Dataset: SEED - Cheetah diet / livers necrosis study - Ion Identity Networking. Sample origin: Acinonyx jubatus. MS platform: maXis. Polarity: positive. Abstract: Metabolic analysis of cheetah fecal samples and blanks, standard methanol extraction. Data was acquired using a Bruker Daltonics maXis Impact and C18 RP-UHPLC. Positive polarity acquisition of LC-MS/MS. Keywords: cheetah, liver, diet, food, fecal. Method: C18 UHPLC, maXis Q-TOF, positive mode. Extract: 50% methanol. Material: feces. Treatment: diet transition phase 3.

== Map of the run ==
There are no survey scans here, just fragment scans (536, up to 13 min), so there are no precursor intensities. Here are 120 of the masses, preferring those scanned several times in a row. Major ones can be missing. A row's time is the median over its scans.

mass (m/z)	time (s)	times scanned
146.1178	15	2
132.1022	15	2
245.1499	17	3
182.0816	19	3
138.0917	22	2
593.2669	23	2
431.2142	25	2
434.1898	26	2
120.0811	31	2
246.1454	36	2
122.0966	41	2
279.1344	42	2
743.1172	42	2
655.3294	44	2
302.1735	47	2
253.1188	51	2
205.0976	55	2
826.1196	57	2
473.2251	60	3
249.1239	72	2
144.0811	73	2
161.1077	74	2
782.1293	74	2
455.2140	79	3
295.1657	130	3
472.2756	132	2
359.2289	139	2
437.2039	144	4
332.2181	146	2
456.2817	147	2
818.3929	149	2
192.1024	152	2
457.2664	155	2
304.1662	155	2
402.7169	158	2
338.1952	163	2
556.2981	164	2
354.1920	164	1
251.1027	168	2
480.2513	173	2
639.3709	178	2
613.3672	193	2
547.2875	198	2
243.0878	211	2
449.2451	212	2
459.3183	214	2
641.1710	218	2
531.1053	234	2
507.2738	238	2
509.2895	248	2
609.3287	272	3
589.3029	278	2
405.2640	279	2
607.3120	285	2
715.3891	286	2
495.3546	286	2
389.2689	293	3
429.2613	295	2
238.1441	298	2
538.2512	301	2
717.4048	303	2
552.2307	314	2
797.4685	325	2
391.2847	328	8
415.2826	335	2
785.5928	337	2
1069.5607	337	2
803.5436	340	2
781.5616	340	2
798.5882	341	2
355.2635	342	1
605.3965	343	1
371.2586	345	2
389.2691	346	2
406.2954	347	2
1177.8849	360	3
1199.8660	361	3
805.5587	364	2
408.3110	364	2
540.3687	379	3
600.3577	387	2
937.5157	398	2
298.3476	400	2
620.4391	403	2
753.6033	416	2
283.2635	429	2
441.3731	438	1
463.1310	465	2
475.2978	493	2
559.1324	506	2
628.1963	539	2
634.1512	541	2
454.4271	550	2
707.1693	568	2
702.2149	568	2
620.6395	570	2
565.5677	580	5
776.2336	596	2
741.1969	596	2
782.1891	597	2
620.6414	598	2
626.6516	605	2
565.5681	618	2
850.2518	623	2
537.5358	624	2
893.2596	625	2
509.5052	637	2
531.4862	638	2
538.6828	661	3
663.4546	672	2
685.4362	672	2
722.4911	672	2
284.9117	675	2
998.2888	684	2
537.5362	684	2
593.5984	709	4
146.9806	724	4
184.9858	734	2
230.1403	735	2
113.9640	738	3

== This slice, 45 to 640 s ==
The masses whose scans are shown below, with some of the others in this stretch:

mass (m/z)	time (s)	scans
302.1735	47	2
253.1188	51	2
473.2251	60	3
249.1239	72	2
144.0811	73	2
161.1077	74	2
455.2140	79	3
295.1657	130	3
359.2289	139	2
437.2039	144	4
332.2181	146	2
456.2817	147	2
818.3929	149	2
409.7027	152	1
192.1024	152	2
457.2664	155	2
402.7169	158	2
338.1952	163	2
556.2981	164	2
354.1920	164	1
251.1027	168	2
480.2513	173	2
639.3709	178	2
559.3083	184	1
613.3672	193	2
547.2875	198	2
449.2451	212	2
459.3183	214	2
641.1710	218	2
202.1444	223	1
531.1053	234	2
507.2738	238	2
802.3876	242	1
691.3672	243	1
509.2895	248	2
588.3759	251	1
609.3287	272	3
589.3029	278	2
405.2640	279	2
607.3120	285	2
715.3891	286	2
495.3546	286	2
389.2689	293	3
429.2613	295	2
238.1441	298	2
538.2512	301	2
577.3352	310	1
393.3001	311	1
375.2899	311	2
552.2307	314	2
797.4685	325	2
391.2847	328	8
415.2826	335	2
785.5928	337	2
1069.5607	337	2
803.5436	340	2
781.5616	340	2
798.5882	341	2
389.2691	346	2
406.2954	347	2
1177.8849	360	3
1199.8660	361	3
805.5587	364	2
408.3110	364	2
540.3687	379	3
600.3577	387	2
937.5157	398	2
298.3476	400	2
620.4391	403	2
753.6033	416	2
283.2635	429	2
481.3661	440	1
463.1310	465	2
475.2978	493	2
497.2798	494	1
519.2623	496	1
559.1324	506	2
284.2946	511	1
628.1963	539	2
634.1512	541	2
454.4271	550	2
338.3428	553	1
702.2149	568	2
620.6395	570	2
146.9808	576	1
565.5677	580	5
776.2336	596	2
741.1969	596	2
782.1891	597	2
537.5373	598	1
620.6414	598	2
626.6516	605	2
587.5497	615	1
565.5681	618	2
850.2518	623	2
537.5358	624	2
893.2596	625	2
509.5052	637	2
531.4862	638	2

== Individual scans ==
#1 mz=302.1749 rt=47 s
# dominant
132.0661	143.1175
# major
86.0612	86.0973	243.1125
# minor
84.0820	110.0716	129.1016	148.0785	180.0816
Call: Small ions: 132.0661 C5H10NO3+, 110.0716 C5H8N3+, 86.0973 C5H12N+. Possible markers: 86.0973 (leucine or isoleucine immonium). Formula: undetermined. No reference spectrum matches.

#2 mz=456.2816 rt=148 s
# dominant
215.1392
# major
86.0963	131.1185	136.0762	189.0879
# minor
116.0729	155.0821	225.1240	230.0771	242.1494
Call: Tentative composition C21H38N5O6+.
Ranked candidates for C21H37N5O6 [M+H]+: Gln-Leu-Val-Pro, CC(C)CC(NC(=O)C(N)CCC(N)=O)C(=O)NC(C(=O)N1CCCC1C(=O)O)C(C)C (0.15); not listed (0.85)
Assigned peaks: m/z 86.0963 C5H12N+; m/z 131.1185 C6H15N2O+; m/z 136.0762 C8H10NO+; m/z 155.0821 C7H11N2O2+; m/z 189.0879 C7H13N2O4+; m/z 215.1392 C10H19N2O3+; m/z 225.1240 C11H17N2O3+; m/z 230.0771 C8H12N3O5+; m/z 242.1494 C11H20N3O3+

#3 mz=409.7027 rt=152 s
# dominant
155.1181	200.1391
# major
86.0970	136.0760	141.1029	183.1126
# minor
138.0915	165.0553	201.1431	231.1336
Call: Small ions: 141.1029 C7H13N2O+, 136.0760 C8H10NO+, 86.0970 C5H12N+. Possible markers: 136.0760 (tyrosine immonium), 86.0970 (leucine or isoleucine immonium). Formula: undetermined. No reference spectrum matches.

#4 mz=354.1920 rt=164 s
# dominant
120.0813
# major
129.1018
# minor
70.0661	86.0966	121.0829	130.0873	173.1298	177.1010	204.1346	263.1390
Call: Small ions: 130.0873 C6H12NO2+, 120.0813 C8H10N+, 86.0966 C5H12N+, 70.0661 C4H8N+. Possible markers: 120.0813 (phenylalanine immonium), 86.0966 (leucine or isoleucine immonium), 70.0661 (proline immonium). Formula: undetermined. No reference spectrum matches.

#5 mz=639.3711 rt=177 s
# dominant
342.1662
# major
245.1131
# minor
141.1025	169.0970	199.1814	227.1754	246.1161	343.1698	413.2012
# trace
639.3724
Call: Likely formula C30H50N6O9 ([M+H]+, ion C30H51N6O9+).
Assigned peaks: m/z 141.1025 C7H13N2O+; m/z 169.0970 C8H13N2O2+; m/z 199.1814 C11H23N2O+; m/z 227.1754 C12H23N2O2+; m/z 245.1131 C10H17N2O5+; m/z 342.1662 C15H24N3O6+; m/z 413.2012 C13H29N6O9+; m/z 639.3724 C30H51N6O9+ (precursor)

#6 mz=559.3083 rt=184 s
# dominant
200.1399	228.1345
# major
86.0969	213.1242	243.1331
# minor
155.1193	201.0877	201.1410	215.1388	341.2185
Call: Likely formula C24H42N6O9 ([M+H]+, ion C24H43N6O9+).
Assigned peaks: m/z 86.0969 C5H12N+; m/z 200.1399 C9H18N3O2+; m/z 201.0877 C8H13N2O4+; m/z 213.1242 C10H17N2O3+; m/z 215.1388 C10H19N2O3+; m/z 228.1345 C10H18N3O3+; m/z 243.1331 C9H17N5O3+•

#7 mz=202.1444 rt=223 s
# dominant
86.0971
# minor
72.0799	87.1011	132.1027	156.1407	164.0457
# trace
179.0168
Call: Likely formula C10H19NO3 ([M+H]+, ion C10H20NO3+).
Assigned peaks: m/z 86.0971 C5H12N+ (loss of C5H8O3); m/z 132.1027 C6H14NO2+ (loss of C4H6O)

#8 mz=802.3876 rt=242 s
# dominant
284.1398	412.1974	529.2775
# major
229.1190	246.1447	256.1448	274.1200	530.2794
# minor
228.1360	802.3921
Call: Likely formula C40H51N9O9 ([M+H]+, ion C40H52N9O9+).
Ranked candidates for C40H51N9O9 [M+H]+: CC(C)C(NC(=O)C(CCC(N)=O)NC(=O)C(Cc1c[nH]c2ccccc12)NC(=O)C1CCCN1C(=O)C(Cc1c[nH]c2ccccc12)NC(=O)C(N)CO)C(=O)O (in silico) (0.18); not listed (0.82)
Assigned peaks: m/z 229.1190 C10H17N2O4+; m/z 246.1447 C10H20N3O4+; m/z 256.1448 C15H18N3O+; m/z 274.1200 C14H16N3O3+; m/z 284.1398 C16H18N3O2+; m/z 802.3921 C40H52N9O9+ (precursor)

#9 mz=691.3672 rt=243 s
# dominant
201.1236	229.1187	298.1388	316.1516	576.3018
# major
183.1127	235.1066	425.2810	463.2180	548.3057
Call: Likely formula C33H50N6O10 ([M+H]+, ion C33H51N6O10+).
Ranked candidates for C33H50N6O10 [M+H]+: CCC(C)C(NC(=O)C(Cc1ccccc1)NC(=O)C(CO)NC(=O)C(CC(C)C)NC(=O)C(N)CC(=O)O)C(=O)N1CCCC1C(=O)O (in silico) (0.07); CCC(C)C(NC(=O)C(N)CC(=O)O)C(=O)NC(CO)C(=O)NC(Cc1ccccc1)C(=O)NC(C(=O)N1CCCC1C(=O)O)C(C)CC (in silico) (0.04); not listed (0.89)
Assigned peaks: m/z 183.1127 C9H15N2O2+; m/z 201.1236 C9H17N2O3+; m/z 229.1187 C10H17N2O4+; m/z 316.1516 C13H22N3O6+; m/z 425.2810 C26H37N2O3+; m/z 548.3057 C24H44N4O10+•; m/z 576.3018 C28H42N5O8+ (loss of C5H9NO2)

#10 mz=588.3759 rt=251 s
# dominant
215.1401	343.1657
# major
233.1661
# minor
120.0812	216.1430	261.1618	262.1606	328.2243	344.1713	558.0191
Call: Likely formula C31H49N5O6 ([M+H]+, ion C31H50N5O6+).
Ranked candidates for C31H49N5O6 [M+H]+: CCC(C)C(NC(=O)C(N)Cc1ccccc1)C(=O)NC(C(=O)N1CCCC1C(=O)NC(C(=O)O)C(C)C)C(C)CC (in silico) (0.07); CC(C)CC(NC(=O)C(N)Cc1ccccc1)C(=O)NC(CC(C)C)C(=O)N1CCCC1C(=O)NC(C(=O)O)C(C)C (in silico) (0.05); not listed (0.88)
Assigned peaks: m/z 120.0812 C8H10N+; m/z 215.1401 C10H19N2O3+; m/z 233.1661 C14H21N2O+; m/z 262.1606 C19H20N+; m/z 328.2243 C16H30N3O4+; m/z 343.1657 C19H23N2O4+

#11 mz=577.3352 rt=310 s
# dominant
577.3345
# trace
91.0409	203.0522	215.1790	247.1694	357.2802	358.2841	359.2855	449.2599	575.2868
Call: Likely formula C30H50O9 ([M+Na]+, ion C30H50NaO9+). Another ion of the same compound would help confirm this.
Assigned peaks: m/z 203.0522 C6H12NaO6+; m/z 215.1790 C16H23+; m/z 247.1694 C16H23O2+; m/z 357.2802 C24H37O2+; m/z 577.3345 C30H50NaO9+ (precursor)

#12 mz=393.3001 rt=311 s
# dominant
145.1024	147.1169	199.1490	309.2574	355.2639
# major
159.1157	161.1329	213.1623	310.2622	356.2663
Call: Ion formula C24H41O4+; adduct and structure open. Another ion of the same compound would help confirm this.
Assigned peaks: m/z 145.1024 C11H13+; m/z 147.1169 C11H15+; m/z 161.1329 C12H17+; m/z 199.1490 C15H19+; m/z 309.2574 C23H33+

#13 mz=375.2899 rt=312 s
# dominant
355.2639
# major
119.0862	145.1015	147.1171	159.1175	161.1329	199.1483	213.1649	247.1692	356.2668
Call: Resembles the [M+H-H2O]+ spectrum of a known compound (CC(C=CC(=O)O)C1CCC2C3C(O)CC4CC(O)CCC4(C)C3CCC12C, m/z 373.2737); the precursor differs by +H2. Ion formula C24H39O3+. Suggests two more hydrogens (a reduced form). Treat the relationship as a lead only.
Assigned peaks: m/z 119.0862 C9H11+; m/z 145.1015 C11H13+; m/z 147.1171 C11H15+; m/z 159.1175 C12H15+; m/z 161.1329 C12H17+; m/z 199.1483 C15H19+ (loss of C9H20O3); m/z 213.1649 C16H21+ (loss of C8H18O3); m/z 247.1692 C16H23O2+ (loss of C8H16O)

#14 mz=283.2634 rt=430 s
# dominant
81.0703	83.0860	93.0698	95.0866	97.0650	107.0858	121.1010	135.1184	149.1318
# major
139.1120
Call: Likely formula C18H34O2 ([M+H]+, ion C18H35O2+).
Assigned peaks: m/z 81.0703 C6H9+; m/z 83.0860 C6H11+; m/z 93.0698 C7H9+; m/z 95.0866 C7H11+ (loss of C11H24O2); m/z 97.0650 C6H9O+ (loss of C12H26O); m/z 107.0858 C8H11+; m/z 121.1010 C9H13+; m/z 139.1120 C9H15O+ (loss of C9H20O)

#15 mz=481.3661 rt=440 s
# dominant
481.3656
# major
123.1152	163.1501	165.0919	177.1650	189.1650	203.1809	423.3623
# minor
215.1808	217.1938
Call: Likely formula C30H50O3 ([M+Na]+, ion C30H50NaO3+).
Assigned peaks: m/z 165.0919 C10H13O2+; m/z 177.1650 C13H21+; m/z 189.1650 C14H21+; m/z 203.1809 C15H23+; m/z 215.1808 C16H23+; m/z 481.3656 C30H50NaO3+ (precursor)

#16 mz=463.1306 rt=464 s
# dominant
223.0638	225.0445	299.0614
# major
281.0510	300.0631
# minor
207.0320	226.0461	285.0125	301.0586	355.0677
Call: Formula: undetermined. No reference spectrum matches.

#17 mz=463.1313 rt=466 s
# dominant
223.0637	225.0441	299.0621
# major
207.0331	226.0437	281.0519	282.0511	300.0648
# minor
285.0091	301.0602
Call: Formula: undetermined. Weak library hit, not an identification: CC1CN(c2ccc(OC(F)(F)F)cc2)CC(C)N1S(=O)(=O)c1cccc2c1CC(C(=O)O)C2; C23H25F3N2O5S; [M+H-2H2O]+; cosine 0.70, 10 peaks.

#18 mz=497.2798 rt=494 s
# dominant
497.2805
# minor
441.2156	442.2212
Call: Tentatively bis(2,4-ditert-butylphenyl) hydrogen phosphate, CC(C)(C)c1ccc(OP(=O)(O)Oc2ccc(C(C)(C)C)cc2C(C)(C)C)c(C(C)(C)C)c1 (C28H43O4P, [M+Na]+). Another ion of the same compound would help confirm this.
Assigned peaks: m/z 441.2156 C24H35NaO4P+ (loss of C4H8); m/z 497.2805 C28H43NaO4P+ (precursor)

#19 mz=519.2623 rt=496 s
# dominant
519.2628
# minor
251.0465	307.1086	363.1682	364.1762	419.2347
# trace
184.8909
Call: Comes out with scan 18, and together they fit one molecule, C28H43O4P, as [M+Na]+ there and [M+2Na-H]+ here. Without that clue: Likely formula C32H36N2O3 ([M+Na]+, ion C32H36N2NaO3+). Another ion of the same compound would help confirm this.
Assigned peaks: m/z 363.1682 C20H24N2NaO3+ (loss of C12H12); m/z 364.1762 C20H25N2NaO3+•; m/z 519.2628 C32H36N2NaO3+ (precursor)

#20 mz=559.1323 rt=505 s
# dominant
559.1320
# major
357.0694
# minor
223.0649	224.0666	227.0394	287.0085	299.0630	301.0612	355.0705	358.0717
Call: Reads as siloxane background ion. A better scan would help confirm this.

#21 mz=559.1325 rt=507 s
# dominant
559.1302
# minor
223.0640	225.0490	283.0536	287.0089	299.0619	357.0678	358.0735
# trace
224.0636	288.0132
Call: Reads as siloxane background ion. A better scan would help confirm this.

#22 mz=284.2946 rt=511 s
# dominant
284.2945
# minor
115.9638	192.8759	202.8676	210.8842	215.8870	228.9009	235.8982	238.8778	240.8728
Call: Tentative composition C18H38NO+.

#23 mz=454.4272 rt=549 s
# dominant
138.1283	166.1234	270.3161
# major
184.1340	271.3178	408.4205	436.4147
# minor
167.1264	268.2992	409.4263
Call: Tentatively 10-(octadecylamino)-10-oxodecanoic acid, CCCCCCCCCCCCCCCCCCNC(=O)CCCCCCCCC(=O)O or a related isomer (C28H55NO3, [M+H]+).
Assigned peaks: m/z 138.1283 C9H16N+; m/z 166.1234 C10H16NO+; m/z 184.1340 C10H18NO2+; m/z 268.2992 C18H38N+ (loss of C10H18O3); m/z 270.3161 C18H40N+ (loss of C10H16O3); m/z 408.4205 C27H54NO+ (loss of CH2O2); m/z 436.4147 C28H54NO2+ (loss of H2O)

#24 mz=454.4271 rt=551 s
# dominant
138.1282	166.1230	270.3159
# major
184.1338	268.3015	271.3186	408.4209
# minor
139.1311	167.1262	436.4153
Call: Tentatively 10-(octadecylamino)-10-oxodecanoic acid, CCCCCCCCCCCCCCCCCCNC(=O)CCCCCCCCC(=O)O or a related isomer (C28H55NO3, [M+H]+).
Assigned peaks: m/z 138.1282 C9H16N+; m/z 166.1230 C10H16NO+; m/z 184.1338 C10H18NO2+; m/z 268.3015 C18H38N+ (loss of C10H18O3); m/z 270.3159 C18H40N+ (loss of C10H16O3); m/z 408.4209 C27H54NO+ (loss of CH2O2); m/z 436.4153 C28H54NO2+ (loss of H2O)

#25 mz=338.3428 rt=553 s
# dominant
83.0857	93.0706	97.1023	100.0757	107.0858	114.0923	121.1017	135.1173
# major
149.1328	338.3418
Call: Likely formula C22H43NO ([M+H]+, ion C22H44NO+). Likely class: Fatty Acyls.
Assigned peaks: m/z 83.0857 C6H11+; m/z 93.0706 C7H9+; m/z 97.1023 C7H13+; m/z 100.0757 C5H10NO+; m/z 107.0858 C8H11+; m/z 114.0923 C6H12NO+; m/z 121.1017 C9H13+; m/z 135.1173 C10H15+; m/z 149.1328 C11H17+; m/z 338.3418 C22H44NO+ (precursor)

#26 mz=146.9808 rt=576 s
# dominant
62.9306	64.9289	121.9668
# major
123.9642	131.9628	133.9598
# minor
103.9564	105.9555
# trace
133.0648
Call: Reads as inorganic or metal-containing ion.

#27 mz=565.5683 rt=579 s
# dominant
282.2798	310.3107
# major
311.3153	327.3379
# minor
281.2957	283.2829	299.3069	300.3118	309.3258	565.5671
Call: [M+H]+ of C36H72N2O2; probably N-[2-(hexadecanoylamino)ethyl]octadecanamide, CCCCCCCCCCCCCCCCCC(=O)NCCNC(=O)CCCCCCCCCCCCCCC or a near isomer.
Assigned peaks: m/z 281.2957 C18H37N2+; m/z 282.2798 C18H36NO+; m/z 299.3069 C18H39N2O+; m/z 309.3258 C20H41N2+; m/z 310.3107 C20H40NO+; m/z 327.3379 C20H43N2O+; m/z 565.5671 C36H73N2O2+ (precursor)

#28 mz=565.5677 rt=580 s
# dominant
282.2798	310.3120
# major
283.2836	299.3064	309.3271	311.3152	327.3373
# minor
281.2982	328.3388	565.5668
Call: [M+H]+ of C36H72N2O2; probably N-[2-(hexadecanoylamino)ethyl]octadecanamide, CCCCCCCCCCCCCCCCCC(=O)NCCNC(=O)CCCCCCCCCCCCCCC or a near isomer. Likely class: Fatty Acyls.
Assigned peaks: m/z 282.2798 C18H36NO+; m/z 299.3064 C18H39N2O+; m/z 309.3271 C20H41N2+; m/z 310.3120 C20H40NO+; m/z 327.3373 C20H43N2O+; m/z 565.5668 C36H73N2O2+ (precursor)

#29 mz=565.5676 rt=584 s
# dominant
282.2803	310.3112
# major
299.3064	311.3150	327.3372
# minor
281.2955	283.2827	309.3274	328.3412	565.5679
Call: [M+H]+ of C36H72N2O2; probably N-[2-(hexadecanoylamino)ethyl]octadecanamide, CCCCCCCCCCCCCCCCCC(=O)NCCNC(=O)CCCCCCCCCCCCCCC or a near isomer.
Assigned peaks: m/z 281.2955 C18H37N2+; m/z 282.2803 C18H36NO+; m/z 299.3064 C18H39N2O+; m/z 309.3274 C20H41N2+; m/z 310.3112 C20H40NO+; m/z 327.3372 C20H43N2O+; m/z 565.5679 C36H73N2O2+ (precursor)

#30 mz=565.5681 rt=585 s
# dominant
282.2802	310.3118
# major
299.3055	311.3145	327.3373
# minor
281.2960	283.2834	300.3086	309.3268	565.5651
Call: [M+H]+ of C36H72N2O2; probably N-[2-(hexadecanoylamino)ethyl]octadecanamide, CCCCCCCCCCCCCCCCCC(=O)NCCNC(=O)CCCCCCCCCCCCCCC or a near isomer.
Assigned peaks: m/z 281.2960 C18H37N2+; m/z 282.2802 C18H36NO+; m/z 299.3055 C18H39N2O+; m/z 309.3268 C20H41N2+; m/z 310.3118 C20H40NO+; m/z 327.3373 C20H43N2O+; m/z 565.5651 C36H73N2O2+ (precursor)

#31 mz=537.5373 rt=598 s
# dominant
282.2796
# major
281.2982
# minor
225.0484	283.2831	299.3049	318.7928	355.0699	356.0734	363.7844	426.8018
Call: Tentatively N-[2-(hexadecanoylamino)ethyl]hexadecanamide, CCCCCCCCCCCCCCCC(=O)NCCNC(=O)CCCCCCCCCCCCCCC or a related isomer (C34H68N2O2, [M+H]+).
Assigned peaks: m/z 282.2796 C18H36NO+

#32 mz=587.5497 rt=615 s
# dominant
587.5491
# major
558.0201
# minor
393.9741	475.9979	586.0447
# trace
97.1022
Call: Ion formula C36H72N2NaO2+; adduct and structure open. Another ion of the same compound would help confirm this.

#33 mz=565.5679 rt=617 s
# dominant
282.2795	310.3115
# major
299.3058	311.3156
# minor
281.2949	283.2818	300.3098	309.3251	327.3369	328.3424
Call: [M+H]+ of C36H72N2O2; probably N-[2-(hexadecanoylamino)ethyl]octadecanamide, CCCCCCCCCCCCCCCCCC(=O)NCCNC(=O)CCCCCCCCCCCCCCC or a near isomer.
Assigned peaks: m/z 281.2949 C18H37N2+; m/z 282.2795 C18H36NO+; m/z 299.3058 C18H39N2O+; m/z 310.3115 C20H40NO+; m/z 327.3369 C20H43N2O+

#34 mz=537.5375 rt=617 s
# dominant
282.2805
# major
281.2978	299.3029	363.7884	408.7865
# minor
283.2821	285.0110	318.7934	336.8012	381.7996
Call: Tentatively N-[2-(hexadecanoylamino)ethyl]hexadecanamide, CCCCCCCCCCCCCCCC(=O)NCCNC(=O)CCCCCCCCCCCCCCC or a related isomer (C34H68N2O2, [M+H]+).

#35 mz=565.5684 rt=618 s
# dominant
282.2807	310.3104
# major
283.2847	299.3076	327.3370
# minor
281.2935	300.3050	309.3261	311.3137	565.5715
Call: [M+H]+ of C36H72N2O2; probably N-[2-(hexadecanoylamino)ethyl]octadecanamide, CCCCCCCCCCCCCCCCCC(=O)NCCNC(=O)CCCCCCCCCCCCCCC or a near isomer.
Assigned peaks: m/z 282.2807 C18H36NO+; m/z 299.3076 C18H39N2O+; m/z 309.3261 C20H41N2+; m/z 310.3104 C20H40NO+; m/z 327.3370 C20H43N2O+; m/z 565.5715 C36H73N2O2+ (precursor)

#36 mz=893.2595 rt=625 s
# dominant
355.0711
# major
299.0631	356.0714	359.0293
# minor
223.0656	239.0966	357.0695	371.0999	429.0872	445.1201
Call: Reads as siloxane background ion.

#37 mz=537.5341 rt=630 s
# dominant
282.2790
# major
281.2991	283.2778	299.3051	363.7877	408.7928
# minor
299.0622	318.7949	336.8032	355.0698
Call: Tentatively N-[2-(hexadecanoylamino)ethyl]hexadecanamide, CCCCCCCCCCCCCCCC(=O)NCCNC(=O)CCCCCCCCCCCCCCC or a related isomer (C34H68N2O2, [M+H]+). Much of the strong signal is not assigned to this ion.

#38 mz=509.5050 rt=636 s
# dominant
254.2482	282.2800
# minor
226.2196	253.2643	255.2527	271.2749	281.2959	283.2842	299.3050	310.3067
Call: Tentatively N-[2-(tetradecanoylamino)ethyl]hexadecanamide, CCCCCCCCCCCCCCCC(=O)NCCNC(=O)CCCCCCCCCCCCC or a related isomer (C32H64N2O2, [M+H]+).
Assigned peaks: m/z 253.2643 C16H33N2+; m/z 254.2482 C16H32NO+; m/z 271.2749 C16H35N2O+; m/z 281.2959 C18H37N2+; m/z 282.2800 C18H36NO+; m/z 299.3050 C18H39N2O+

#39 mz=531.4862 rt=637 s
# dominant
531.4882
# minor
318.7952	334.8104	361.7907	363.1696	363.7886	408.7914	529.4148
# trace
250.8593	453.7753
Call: Comes out with scan 38, and the two masses fit one molecule, C32H64N2O2, as [M+H]+ there and [M+Na]+ here. The ion is then C32H64N2NaO2+.

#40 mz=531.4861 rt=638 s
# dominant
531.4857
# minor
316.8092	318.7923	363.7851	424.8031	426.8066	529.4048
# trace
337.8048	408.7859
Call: Appears at about the same time as scan 38, and together they fit one molecule, C32H64N2O2, as [M+H]+ there and [M+Na]+ here. That would make the ion C32H64N2NaO2+.

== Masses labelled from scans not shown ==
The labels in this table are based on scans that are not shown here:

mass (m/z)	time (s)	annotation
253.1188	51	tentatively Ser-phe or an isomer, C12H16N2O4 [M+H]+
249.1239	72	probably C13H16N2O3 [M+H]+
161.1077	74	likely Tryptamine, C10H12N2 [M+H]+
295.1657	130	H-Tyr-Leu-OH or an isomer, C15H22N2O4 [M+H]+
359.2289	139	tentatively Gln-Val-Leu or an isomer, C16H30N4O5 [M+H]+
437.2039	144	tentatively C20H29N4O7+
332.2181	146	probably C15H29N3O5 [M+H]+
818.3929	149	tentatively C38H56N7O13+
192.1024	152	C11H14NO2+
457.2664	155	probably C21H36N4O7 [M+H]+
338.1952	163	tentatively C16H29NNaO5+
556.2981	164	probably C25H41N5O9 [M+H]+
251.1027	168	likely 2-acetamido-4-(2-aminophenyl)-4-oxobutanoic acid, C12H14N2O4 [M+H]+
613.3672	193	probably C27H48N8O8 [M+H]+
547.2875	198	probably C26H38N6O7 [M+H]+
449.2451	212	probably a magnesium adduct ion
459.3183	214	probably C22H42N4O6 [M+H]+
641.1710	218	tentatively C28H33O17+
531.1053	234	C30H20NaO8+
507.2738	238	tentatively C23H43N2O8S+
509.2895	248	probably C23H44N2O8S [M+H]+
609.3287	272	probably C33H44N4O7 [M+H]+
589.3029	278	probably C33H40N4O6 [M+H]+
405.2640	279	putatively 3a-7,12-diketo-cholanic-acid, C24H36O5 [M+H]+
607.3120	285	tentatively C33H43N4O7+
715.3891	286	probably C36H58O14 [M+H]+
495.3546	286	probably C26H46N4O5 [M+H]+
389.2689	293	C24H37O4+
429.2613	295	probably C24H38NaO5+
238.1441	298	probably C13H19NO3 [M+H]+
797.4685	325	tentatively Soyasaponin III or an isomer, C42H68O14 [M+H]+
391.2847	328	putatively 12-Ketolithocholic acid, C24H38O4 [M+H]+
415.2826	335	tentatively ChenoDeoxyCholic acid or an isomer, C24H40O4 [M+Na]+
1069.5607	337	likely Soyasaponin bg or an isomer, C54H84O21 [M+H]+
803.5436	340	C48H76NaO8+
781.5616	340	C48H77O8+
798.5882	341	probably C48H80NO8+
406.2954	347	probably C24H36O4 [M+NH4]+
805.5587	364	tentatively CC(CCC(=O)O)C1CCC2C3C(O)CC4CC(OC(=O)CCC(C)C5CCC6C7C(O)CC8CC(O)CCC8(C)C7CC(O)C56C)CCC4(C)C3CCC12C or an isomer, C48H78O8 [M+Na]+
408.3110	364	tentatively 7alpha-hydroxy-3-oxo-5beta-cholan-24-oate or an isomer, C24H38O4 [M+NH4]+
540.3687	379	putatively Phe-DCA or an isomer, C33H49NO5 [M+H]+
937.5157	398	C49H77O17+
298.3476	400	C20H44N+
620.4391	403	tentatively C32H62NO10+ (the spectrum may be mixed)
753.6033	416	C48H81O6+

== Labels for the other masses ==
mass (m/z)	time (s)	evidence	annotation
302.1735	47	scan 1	no label
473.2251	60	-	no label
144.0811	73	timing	probably [M+H-NH3]+ of the molecule that gives 161.1077 (likely Tryptamine)
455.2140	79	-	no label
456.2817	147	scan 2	tentatively C21H38N5O6+
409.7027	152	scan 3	no label
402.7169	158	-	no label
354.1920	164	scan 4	no label
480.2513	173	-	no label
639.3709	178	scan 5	probably C30H50N6O9 [M+H]+
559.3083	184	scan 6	probably C24H42N6O9 [M+H]+
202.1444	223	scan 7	probably C10H19NO3 [M+H]+
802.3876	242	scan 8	probably C40H51N9O9 [M+H]+
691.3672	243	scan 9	probably C33H50N6O10 [M+H]+
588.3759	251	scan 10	probably C31H49N5O6 [M+H]+
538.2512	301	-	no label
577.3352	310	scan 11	probably C30H50O9 [M+Na]+
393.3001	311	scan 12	probably C24H41O4+
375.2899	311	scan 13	C24H39O3+
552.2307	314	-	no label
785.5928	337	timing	probably [2M+H]+ of the molecule that gives 415.2826 (tentatively ChenoDeoxyCholic acid or an isomer)
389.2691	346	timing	probably [M+H]+ of the molecule that gives 406.2954 (C24H36O4)
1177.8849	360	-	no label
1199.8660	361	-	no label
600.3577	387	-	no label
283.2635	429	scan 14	probably C18H34O2 [M+H]+
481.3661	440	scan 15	probably C30H50O3 [M+Na]+
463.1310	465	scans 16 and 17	no label
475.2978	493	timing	probably [M+H]+ of the molecule that gives 497.2798 (C28H43O4P), usually a lab contaminant
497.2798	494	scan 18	tentatively bis(2,4-ditert-butylphenyl) hydrogen phosphate, C28H43O4P [M+Na]+, usually a lab contaminant
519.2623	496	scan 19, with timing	probably C32H36N2O3 [M+Na]+, though it may just be [M+2Na-H]+ of the molecule that gives 497.2798 (C28H43O4P), usually a lab contaminant
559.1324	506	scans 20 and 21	probably a siloxane background ion
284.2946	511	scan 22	tentatively C18H38NO+
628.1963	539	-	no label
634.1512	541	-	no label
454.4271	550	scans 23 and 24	tentatively 10-(octadecylamino)-10-oxodecanoic acid or an isomer, C28H55NO3 [M+H]+, usually a lab contaminant
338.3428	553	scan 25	probably C22H43NO [M+H]+
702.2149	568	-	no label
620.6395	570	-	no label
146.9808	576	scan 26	probably an inorganic or metal-containing ion
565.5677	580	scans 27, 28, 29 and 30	likely N-[2-(hexadecanoylamino)ethyl]octadecanamide or an isomer, C36H72N2O2 [M+H]+, usually a lab contaminant
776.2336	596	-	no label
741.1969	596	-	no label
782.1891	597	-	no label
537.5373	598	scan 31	tentatively N-[2-(hexadecanoylamino)ethyl]hexadecanamide or an isomer, C34H68N2O2 [M+H]+, usually a lab contaminant
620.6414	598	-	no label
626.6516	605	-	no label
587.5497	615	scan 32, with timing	probably [M+Na]+ of the molecule that gives 565.5681 (likely N-[2-(hexadecanoylamino)ethyl]octadecanamide or an isomer), usually a lab contaminant
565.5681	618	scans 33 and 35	likely N-[2-(hexadecanoylamino)ethyl]octadecanamide or an isomer, C36H72N2O2 [M+H]+, usually a lab contaminant
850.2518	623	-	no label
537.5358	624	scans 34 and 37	tentatively N-[2-(hexadecanoylamino)ethyl]hexadecanamide or an isomer, C34H68N2O2 [M+H]+, usually a lab contaminant
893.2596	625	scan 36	probably a siloxane background ion
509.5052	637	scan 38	tentatively N-[2-(tetradecanoylamino)ethyl]hexadecanamide or an isomer, C32H64N2O2 [M+H]+, usually a lab contaminant
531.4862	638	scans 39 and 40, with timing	probably [M+Na]+ of the molecule that gives 509.5052 (C32H64N2O2), usually a lab contaminant

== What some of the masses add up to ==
- At 74 s, 2 masses probably come from one molecule, likely Tryptamine (C10H12N2): 161.1077 [M+H]+ and 144.0811 [M+H-NH3]+.
- At 335 s, 2 masses probably come from one molecule, tentatively ChenoDeoxyCholic acid or an isomer (C24H40O4): 415.2826 [M+Na]+ and 785.5928 [2M+H]+.
- At 347 s, 2 masses probably come from one molecule, C24H36O4: 406.2954 [M+NH4]+ and 389.2691 [M+H]+.
- At 494 s, 2 masses probably come from one molecule, tentatively bis(2,4-ditert-butylphenyl) hydrogen phosphate (C28H43O4P), usually a lab contaminant: 497.2798 [M+Na]+ and 475.2978 [M+H]+.
- At 618 s, 2 masses probably come from one molecule, likely N-[2-(hexadecanoylamino)ethyl]octadecanamide or an isomer (C36H72N2O2), usually a lab contaminant: 565.5681 [M+H]+ and 587.5497 [M+Na]+.
- At 637 s, 2 masses probably come from one molecule, tentatively N-[2-(tetradecanoylamino)ethyl]hexadecanamide or an isomer (C32H64N2O2), usually a lab contaminant: 509.5052 [M+H]+ and 531.4862 [M+Na]+.